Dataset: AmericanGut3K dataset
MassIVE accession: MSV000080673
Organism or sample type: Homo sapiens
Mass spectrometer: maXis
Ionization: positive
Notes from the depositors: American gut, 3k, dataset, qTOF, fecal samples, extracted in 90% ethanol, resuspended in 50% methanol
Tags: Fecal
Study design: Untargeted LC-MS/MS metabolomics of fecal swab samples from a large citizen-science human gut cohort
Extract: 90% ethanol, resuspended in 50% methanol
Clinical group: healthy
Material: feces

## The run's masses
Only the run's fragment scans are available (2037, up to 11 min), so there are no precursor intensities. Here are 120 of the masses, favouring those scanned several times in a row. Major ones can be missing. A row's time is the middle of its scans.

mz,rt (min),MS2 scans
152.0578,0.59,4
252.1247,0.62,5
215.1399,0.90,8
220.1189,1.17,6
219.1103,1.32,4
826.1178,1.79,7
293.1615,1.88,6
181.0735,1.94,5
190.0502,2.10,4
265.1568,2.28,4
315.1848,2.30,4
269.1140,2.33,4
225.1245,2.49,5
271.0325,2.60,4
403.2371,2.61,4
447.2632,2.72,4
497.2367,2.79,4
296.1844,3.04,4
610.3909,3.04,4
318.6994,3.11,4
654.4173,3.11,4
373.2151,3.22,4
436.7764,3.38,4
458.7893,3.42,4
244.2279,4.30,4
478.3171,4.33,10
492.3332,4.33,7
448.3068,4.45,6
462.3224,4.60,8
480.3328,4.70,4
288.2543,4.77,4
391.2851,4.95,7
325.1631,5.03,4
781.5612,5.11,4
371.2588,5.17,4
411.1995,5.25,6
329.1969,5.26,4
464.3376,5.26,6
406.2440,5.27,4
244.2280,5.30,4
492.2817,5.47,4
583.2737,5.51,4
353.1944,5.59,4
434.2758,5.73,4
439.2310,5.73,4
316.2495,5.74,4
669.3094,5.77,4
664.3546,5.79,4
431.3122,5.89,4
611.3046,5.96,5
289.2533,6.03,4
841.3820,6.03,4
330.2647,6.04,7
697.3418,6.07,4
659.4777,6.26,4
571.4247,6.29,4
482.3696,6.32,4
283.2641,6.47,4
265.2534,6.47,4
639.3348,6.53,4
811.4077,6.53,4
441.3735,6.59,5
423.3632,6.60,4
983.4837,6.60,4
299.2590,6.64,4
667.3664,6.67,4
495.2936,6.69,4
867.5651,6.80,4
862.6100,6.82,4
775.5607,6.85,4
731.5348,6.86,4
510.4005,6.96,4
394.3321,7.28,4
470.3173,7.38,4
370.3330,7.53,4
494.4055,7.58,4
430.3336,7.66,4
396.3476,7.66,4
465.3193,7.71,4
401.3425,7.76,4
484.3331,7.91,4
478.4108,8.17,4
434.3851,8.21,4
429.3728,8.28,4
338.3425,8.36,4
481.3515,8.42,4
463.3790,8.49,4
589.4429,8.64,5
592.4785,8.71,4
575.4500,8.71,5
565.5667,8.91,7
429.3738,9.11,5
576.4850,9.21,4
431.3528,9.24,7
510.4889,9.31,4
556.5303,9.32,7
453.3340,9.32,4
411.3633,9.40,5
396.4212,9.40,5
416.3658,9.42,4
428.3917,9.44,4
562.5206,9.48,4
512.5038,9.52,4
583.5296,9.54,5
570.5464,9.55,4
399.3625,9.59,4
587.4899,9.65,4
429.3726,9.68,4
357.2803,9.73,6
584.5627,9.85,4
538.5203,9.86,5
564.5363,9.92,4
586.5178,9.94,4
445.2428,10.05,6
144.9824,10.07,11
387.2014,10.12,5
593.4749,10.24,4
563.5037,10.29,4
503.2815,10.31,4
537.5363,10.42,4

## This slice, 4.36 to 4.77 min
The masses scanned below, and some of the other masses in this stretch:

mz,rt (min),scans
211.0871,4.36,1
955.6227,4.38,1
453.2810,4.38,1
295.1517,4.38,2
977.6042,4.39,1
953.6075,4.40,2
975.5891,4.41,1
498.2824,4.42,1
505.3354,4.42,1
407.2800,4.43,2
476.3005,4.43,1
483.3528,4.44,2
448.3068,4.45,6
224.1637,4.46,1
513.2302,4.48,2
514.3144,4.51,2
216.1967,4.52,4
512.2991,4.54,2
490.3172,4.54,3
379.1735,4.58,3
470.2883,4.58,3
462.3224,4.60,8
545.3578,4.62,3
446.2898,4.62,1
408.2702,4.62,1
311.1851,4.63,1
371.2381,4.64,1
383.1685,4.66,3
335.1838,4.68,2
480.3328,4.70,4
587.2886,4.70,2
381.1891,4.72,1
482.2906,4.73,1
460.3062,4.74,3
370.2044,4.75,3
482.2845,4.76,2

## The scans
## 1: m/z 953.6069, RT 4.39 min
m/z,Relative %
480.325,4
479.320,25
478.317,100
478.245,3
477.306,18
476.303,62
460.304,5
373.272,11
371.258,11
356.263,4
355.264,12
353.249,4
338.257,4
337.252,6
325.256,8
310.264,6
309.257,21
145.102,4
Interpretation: The ion is C52H86N2NaO12+. This scan alone may not settle the call. Estimated probability 0.96.
Peaks:
  145.102 C11H13+
  325.256 C23H33O+
  356.263 C23H34NO2+

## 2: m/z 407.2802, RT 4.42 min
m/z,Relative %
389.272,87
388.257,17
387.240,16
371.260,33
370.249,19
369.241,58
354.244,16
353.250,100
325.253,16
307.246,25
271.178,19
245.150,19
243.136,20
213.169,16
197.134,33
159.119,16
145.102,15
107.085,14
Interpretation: The ion is C24H39O5+. Estimated probability 1.00. Likely class: Steroids and steroid derivatives.
Peaks:
  107.085 C8H11+
  145.102 C11H13+
  159.119 C12H15+
  197.134 C15H17+
  307.246 C23H31+
  325.253 C23H33O+
  353.250 C24H33O2+ (3 H2O lost)
  371.260 C24H35O3+ (2 H2O lost)
  389.272 C24H37O4+ (H2O lost)

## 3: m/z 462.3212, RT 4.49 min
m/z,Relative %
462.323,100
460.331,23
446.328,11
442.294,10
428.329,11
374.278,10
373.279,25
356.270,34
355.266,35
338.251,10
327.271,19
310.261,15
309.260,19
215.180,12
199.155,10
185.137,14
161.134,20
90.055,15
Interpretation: The ion is C27H44NO5+. Estimated probability 0.92.
Peaks:
  90.055 C3H8NO2+
  161.134 C12H17+
  215.180 C16H23+
  309.260 C23H33+
  327.271 C23H35O+
  355.266 C24H35O2+
  462.323 C27H44NO5+ (precursor)

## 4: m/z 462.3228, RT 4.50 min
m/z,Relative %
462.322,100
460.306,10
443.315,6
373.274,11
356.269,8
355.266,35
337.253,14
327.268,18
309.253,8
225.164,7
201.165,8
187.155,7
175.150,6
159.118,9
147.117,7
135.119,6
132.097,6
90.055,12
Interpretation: Likely formula C27H43NO5 ([M+H]+, ion C27H44NO5+). Estimated probability 0.85.
Peaks:
  90.055 C3H8NO2+
  135.119 C10H15+
  147.117 C11H15+
  159.118 C12H15+
  175.150 C13H19+
  201.165 C15H21+
  225.164 C17H21+
  327.268 C23H35O+
  337.253 C24H33O+
  355.266 C24H35O2+
  373.274 C24H37O3+ (C3H7NO2 lost)
  462.322 C27H44NO5+ (precursor)

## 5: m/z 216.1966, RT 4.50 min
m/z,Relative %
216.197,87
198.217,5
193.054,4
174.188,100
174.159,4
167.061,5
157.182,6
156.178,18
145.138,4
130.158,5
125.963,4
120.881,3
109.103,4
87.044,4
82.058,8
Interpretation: The ion is C12H26NO2+. This scan alone may not settle the call. Much of the strong signal is not assigned to this ion.

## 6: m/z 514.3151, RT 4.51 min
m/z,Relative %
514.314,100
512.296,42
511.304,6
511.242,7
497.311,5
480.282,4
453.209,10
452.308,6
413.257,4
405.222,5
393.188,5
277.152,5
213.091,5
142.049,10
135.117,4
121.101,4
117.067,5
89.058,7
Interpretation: Ion formula probably C28H45NNaO6+. This scan alone may not settle the call.

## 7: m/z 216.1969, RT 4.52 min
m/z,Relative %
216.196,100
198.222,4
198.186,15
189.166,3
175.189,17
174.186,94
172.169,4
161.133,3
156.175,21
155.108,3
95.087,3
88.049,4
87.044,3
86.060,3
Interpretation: Likely formula C12H25NO2 ([M+H]+, ion C12H26NO2+). Estimated probability 0.98. Likely class: Carboxylic acids and derivatives.
Peaks:
  156.175 C10H22N+ (C2H4O2 lost)
  174.186 C10H24NO+ (C2H2O lost)
  198.186 C12H24NO+ (H2O lost)
  216.196 C12H26NO2+ (precursor)
Possible structures for C12H25NO2 [M+H]+ (probability):
  CCCCCCCCN(CCO)C(C)=O (in silico) (20%)
  other (80%)

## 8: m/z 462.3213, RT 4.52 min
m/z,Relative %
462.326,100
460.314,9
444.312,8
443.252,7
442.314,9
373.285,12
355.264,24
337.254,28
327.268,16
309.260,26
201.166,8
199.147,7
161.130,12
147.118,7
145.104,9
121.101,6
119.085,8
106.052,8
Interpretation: The ion is C27H44NO5+. Estimated probability 0.96.
Peaks:
  119.085 C9H11+
  121.101 C9H13+
  147.118 C11H15+
  201.166 C15H21+
  309.260 C23H33+
  327.268 C23H35O+
  337.254 C24H33O+
  355.264 C24H35O2+
  444.312 C27H42NO4+ (H2O lost)
  462.326 C27H44NO5+ (precursor)

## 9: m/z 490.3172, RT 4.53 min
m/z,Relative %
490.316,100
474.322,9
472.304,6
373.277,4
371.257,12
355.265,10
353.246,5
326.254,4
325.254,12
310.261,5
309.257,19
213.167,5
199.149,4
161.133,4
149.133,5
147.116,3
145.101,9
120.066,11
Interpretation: The ion is C28H44NO6+. Estimated probability 0.99.
Peaks:
  120.066 C4H10NO3+
  145.101 C11H13+
  149.133 C11H17+
  161.133 C12H17+
  199.149 C15H19+
  213.167 C16H21+
  309.257 C23H33+
  325.254 C23H33O+
  355.265 C24H35O2+
  371.257 C24H35O3+
  373.277 C24H37O3+
  472.304 C28H42NO5+ (H2O lost)
  490.316 C28H44NO6+ (precursor)

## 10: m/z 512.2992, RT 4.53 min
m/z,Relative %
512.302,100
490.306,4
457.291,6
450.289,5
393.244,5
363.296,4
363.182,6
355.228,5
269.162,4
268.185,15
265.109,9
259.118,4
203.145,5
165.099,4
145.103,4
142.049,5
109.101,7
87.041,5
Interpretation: The ion is C28H43NNaO6+. Estimated probability 0.96. Likely class: Steroids and steroid derivatives. This ion alone may not settle the call.
Peaks:
  109.101 C8H13+
  145.103 C11H13+
  203.145 C14H19O+
  265.109 C14H17O5+
  457.291 C26H42NaO5+ (C2HNO lost)
  512.302 C28H43NNaO6+ (precursor)

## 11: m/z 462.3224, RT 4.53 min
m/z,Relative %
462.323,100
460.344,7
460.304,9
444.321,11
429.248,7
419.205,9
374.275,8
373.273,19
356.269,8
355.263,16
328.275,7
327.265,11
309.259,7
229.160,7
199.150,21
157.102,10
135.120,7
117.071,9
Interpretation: Ion formula probably C27H44NO5+. Estimated probability 0.59.
Peaks:
  117.071 C9H9+
  157.102 C12H13+
  199.150 C15H19+
  229.160 C16H21O+
  309.259 C23H33+
  355.263 C24H35O2+
  373.273 C24H37O3+ (C3H7NO2 lost)
  462.323 C27H44NO5+ (precursor)

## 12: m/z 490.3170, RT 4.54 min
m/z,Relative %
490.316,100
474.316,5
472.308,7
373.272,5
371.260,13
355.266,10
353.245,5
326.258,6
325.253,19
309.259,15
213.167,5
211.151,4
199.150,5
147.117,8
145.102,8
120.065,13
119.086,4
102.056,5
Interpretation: The ion is C28H44NO6+. Estimated probability 0.99.
Peaks:
  102.056 C4H8NO2+
  119.086 C9H11+
  120.065 C4H10NO3+
  145.102 C11H13+
  147.117 C11H15+
  199.150 C15H19+
  211.151 C16H19+
  309.259 C23H33+
  325.253 C23H33O+
  355.266 C24H35O2+
  371.260 C24H35O3+
  472.308 C28H42NO5+ (H2O lost)
  490.316 C28H44NO6+ (precursor)

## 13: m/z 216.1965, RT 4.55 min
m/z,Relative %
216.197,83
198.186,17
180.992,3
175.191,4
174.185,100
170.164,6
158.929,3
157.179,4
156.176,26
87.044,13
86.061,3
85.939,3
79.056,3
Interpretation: Likely formula C12H25NO2 ([M+H]+, ion C12H26NO2+). Estimated probability 0.98.
Peaks:
  87.044 C4H7O2+
  156.176 C10H22N+ (C2H4O2 lost)
  174.185 C10H24NO+ (C2H2O lost)
  198.186 C12H24NO+ (H2O lost)
  216.197 C12H26NO2+ (precursor)
Possible structures for C12H25NO2 [M+H]+ (probability):
  CCCCCCCCN(CCO)C(C)=O (in silico) (20%)
  other (80%)

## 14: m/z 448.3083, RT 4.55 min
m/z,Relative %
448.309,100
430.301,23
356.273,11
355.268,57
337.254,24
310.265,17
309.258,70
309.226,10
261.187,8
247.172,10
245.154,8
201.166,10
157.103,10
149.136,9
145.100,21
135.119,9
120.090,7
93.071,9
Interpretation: Likely formula C26H41NO5 ([M+H]+, ion C26H42NO5+). Estimated probability 0.84.
Peaks:
  93.071 C7H9+
  157.103 C12H13+
  201.166 C15H21+
  245.154 C16H21O2+
  247.172 C16H23O2+
  261.187 C17H25O2+
  309.258 C23H33+
  337.254 C24H33O+
  355.268 C24H35O2+ (C2H7NO3 lost)
  430.301 C26H40NO4+ (H2O lost)
  448.309 C26H42NO5+ (precursor)
Possible structures for C26H41NO5 [M+H]+ (probability):
  CC(CCC(=O)NCC(=O)O)C1CCC2C3CCC4CC(O)CCC4(C)C3CC(=O)C12C (in silico) (13%)
  CC(CCC(=O)O)C1CCC2C3CCC4CC(NCC(=O)O)CCC4(C)C3CC(=O)C12C (in silico) (3%)
  other (84%)

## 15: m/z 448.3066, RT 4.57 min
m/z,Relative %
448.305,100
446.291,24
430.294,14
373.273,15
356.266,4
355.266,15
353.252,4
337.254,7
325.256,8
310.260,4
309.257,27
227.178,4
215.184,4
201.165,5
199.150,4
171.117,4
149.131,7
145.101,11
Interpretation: The ion is C26H42NO5+. This scan alone may not settle the call. Estimated probability 0.90.
Peaks:
  145.101 C11H13+
  171.117 C13H15+
  199.150 C15H19+
  201.165 C15H21+
  309.257 C23H33+
  325.256 C23H33O+
  337.254 C24H33O+
  353.252 C24H33O2+
  355.266 C24H35O2+ (C2H7NO3 lost)
  373.273 C24H37O3+ (C2H5NO2 lost)
  430.294 C26H40NO4+ (H2O lost)
  448.305 C26H42NO5+ (precursor)

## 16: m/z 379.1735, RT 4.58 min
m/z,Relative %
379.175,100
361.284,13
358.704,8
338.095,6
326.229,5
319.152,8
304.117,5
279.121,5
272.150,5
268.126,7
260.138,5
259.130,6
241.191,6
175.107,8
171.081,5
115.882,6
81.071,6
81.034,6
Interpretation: The ion is C18H28NaO7+. This scan alone may not settle the call.

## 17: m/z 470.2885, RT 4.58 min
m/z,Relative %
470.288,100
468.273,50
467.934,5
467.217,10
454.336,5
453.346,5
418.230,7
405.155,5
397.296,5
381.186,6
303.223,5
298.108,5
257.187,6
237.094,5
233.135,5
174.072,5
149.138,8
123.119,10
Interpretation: Ion formula probably C26H41NNaO5+. This scan alone may not settle the call.

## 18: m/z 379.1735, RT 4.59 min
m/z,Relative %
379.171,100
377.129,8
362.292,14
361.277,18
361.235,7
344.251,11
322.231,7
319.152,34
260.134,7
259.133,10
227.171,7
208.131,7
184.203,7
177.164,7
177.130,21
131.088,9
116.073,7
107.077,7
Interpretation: The ion is C18H28NaO7+. This scan alone may not settle the call.

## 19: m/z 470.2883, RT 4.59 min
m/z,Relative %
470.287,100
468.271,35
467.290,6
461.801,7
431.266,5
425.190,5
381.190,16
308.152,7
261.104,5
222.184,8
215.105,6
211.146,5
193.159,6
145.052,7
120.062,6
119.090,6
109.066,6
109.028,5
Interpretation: Ion formula probably C26H41NNaO5+. This scan alone may not settle the call. Estimated probability 0.79.
Peaks:
  109.066 C7H9O+
  215.105 C12H16NaO2+
  308.152 C16H22NO5+
  470.287 C26H41NNaO5+ (precursor)

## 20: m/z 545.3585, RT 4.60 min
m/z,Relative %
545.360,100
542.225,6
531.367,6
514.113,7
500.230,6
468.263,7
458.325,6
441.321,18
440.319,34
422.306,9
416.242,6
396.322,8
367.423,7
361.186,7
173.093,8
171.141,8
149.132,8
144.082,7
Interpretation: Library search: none. No formula scored well. Small ions: 144.082 C10H10N+.

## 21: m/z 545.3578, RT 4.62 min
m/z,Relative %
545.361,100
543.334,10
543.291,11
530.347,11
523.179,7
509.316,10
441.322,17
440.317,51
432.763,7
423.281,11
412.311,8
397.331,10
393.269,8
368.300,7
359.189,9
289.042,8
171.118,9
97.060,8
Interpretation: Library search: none. No formula scored well.

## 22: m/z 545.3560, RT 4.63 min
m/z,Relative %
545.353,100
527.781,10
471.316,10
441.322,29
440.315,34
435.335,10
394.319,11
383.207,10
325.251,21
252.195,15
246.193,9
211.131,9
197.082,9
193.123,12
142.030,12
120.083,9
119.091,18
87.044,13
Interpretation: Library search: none. No formula scored well. Small ions: 87.044 C4H7O2+.

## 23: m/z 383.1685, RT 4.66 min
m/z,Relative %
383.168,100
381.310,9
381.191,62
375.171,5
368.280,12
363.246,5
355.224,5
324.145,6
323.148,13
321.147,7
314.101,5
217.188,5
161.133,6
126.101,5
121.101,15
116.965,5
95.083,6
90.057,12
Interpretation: Ion formula probably C17H28NaO8+. This scan alone may not settle the call.

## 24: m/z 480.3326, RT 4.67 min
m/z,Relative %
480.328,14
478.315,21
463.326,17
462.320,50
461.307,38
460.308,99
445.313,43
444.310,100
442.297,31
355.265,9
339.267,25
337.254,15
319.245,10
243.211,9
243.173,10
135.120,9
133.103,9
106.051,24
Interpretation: The ion is C27H46NO6+.

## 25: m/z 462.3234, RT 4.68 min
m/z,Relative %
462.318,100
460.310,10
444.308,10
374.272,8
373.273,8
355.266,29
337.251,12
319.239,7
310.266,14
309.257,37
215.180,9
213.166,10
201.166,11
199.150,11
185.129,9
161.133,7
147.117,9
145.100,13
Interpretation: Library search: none. No formula scored well.

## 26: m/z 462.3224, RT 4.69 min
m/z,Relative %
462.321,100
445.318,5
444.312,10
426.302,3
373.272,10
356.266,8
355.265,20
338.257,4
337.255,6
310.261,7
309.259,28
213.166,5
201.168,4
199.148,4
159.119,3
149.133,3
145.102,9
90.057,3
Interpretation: Likely formula C27H43NO5 ([M+H]+, ion C27H44NO5+). Estimated probability 0.80.
Peaks:
  90.057 C3H8NO2+
  145.102 C11H13+
  149.133 C11H17+
  159.119 C12H15+
  199.148 C15H19+
  213.166 C16H21+
  309.259 C23H33+
  337.255 C24H33O+
  355.265 C24H35O2+
  373.272 C24H37O3+ (C3H7NO2 lost)
  426.302 C27H40NO3+ (2 H2O lost)
  444.312 C27H42NO4+ (H2O lost)
  462.321 C27H44NO5+ (precursor)

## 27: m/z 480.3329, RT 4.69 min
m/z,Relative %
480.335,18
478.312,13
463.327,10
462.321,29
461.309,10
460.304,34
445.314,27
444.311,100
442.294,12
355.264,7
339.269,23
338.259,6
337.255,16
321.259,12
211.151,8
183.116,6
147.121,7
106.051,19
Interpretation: [M+H]+ of C27H45NO6; probably Ser-DCA, CC(CCC(=O)NC(CO)C(=O)O)C1CCC2C3CCC4CC(O)CCC4(C)C3CC(O)C12C or a near isomer. Estimated probability 0.75.
Peaks:
  106.051 C3H8NO3+
  183.116 C14H15+
  211.151 C16H19+
  321.259 C24H33+
  337.255 C24H33O+
  339.269 C24H35O+
  355.264 C24H35O2+
  444.311 C27H42NO4+ (2 H2O lost)
  462.321 C27H44NO5+ (H2O lost)
  480.335 C27H46NO6+ (precursor)

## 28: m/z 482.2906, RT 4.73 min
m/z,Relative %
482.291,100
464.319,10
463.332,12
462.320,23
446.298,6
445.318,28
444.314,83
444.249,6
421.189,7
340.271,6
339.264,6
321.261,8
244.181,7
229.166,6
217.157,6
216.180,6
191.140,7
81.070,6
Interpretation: Ion formula probably C27H41NNaO5+. This ion alone may not settle the call. Much of the strong signal is not assigned to this ion.

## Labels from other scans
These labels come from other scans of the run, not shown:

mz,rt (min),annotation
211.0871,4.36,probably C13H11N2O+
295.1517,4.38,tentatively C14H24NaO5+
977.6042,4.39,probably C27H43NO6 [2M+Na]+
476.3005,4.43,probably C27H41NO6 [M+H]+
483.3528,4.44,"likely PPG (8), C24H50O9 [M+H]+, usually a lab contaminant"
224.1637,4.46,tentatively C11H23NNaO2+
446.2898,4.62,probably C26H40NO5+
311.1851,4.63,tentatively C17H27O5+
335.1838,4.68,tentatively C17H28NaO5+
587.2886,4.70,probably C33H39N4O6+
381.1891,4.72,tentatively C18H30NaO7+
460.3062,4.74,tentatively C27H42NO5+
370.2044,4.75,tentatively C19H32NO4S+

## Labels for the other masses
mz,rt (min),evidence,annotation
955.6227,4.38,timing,probably [2M+H]+ of the molecule that gives 977.6042 (C27H43NO6)
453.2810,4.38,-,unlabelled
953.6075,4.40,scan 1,probably C52H86N2NaO12+
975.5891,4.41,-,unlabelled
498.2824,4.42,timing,probably [M+Na]+ of the molecule that gives 476.3005 (C27H41NO6)
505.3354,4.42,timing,"probably [M+Na]+ of the molecule that gives 483.3528 (likely PPG (8)), usually a lab contaminant"
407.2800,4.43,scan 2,C24H39O5+
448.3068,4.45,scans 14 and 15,probably C26H41NO5 [M+H]+
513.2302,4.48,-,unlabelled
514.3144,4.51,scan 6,tentatively C28H45NNaO6+
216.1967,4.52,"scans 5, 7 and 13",probably C12H25NO2 [M+H]+
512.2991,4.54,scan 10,probably C28H43NNaO6+
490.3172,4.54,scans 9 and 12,C28H44NO6+
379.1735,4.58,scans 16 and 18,probably C18H28NaO7+
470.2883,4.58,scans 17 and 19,tentatively C26H41NNaO5+
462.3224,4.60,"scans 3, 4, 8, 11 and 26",probably C27H43NO5 [M+H]+
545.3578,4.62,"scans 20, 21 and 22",unlabelled
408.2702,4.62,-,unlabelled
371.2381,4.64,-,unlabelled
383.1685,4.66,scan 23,tentatively C17H28NaO8+
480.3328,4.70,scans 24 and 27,"likely Ser-DCA or an isomer, C27H45NO6 [M+H]+"
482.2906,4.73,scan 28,tentatively C27H41NNaO5+ (the spectrum may be mixed)
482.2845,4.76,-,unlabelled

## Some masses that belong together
- At 4.39 min, 2 masses probably come from one molecule, C27H43NO6: 977.6042 [2M+Na]+ and 955.6227 [2M+H]+.
- At 4.43 min, 2 masses probably come from one molecule, C27H41NO6: 476.3005 [M+H]+ and 498.2824 [M+Na]+.
- At 4.44 min, 2 masses probably come from one molecule, likely PPG (8) (C24H50O9), usually a lab contaminant: 483.3528 [M+H]+ and 505.3354 [M+Na]+.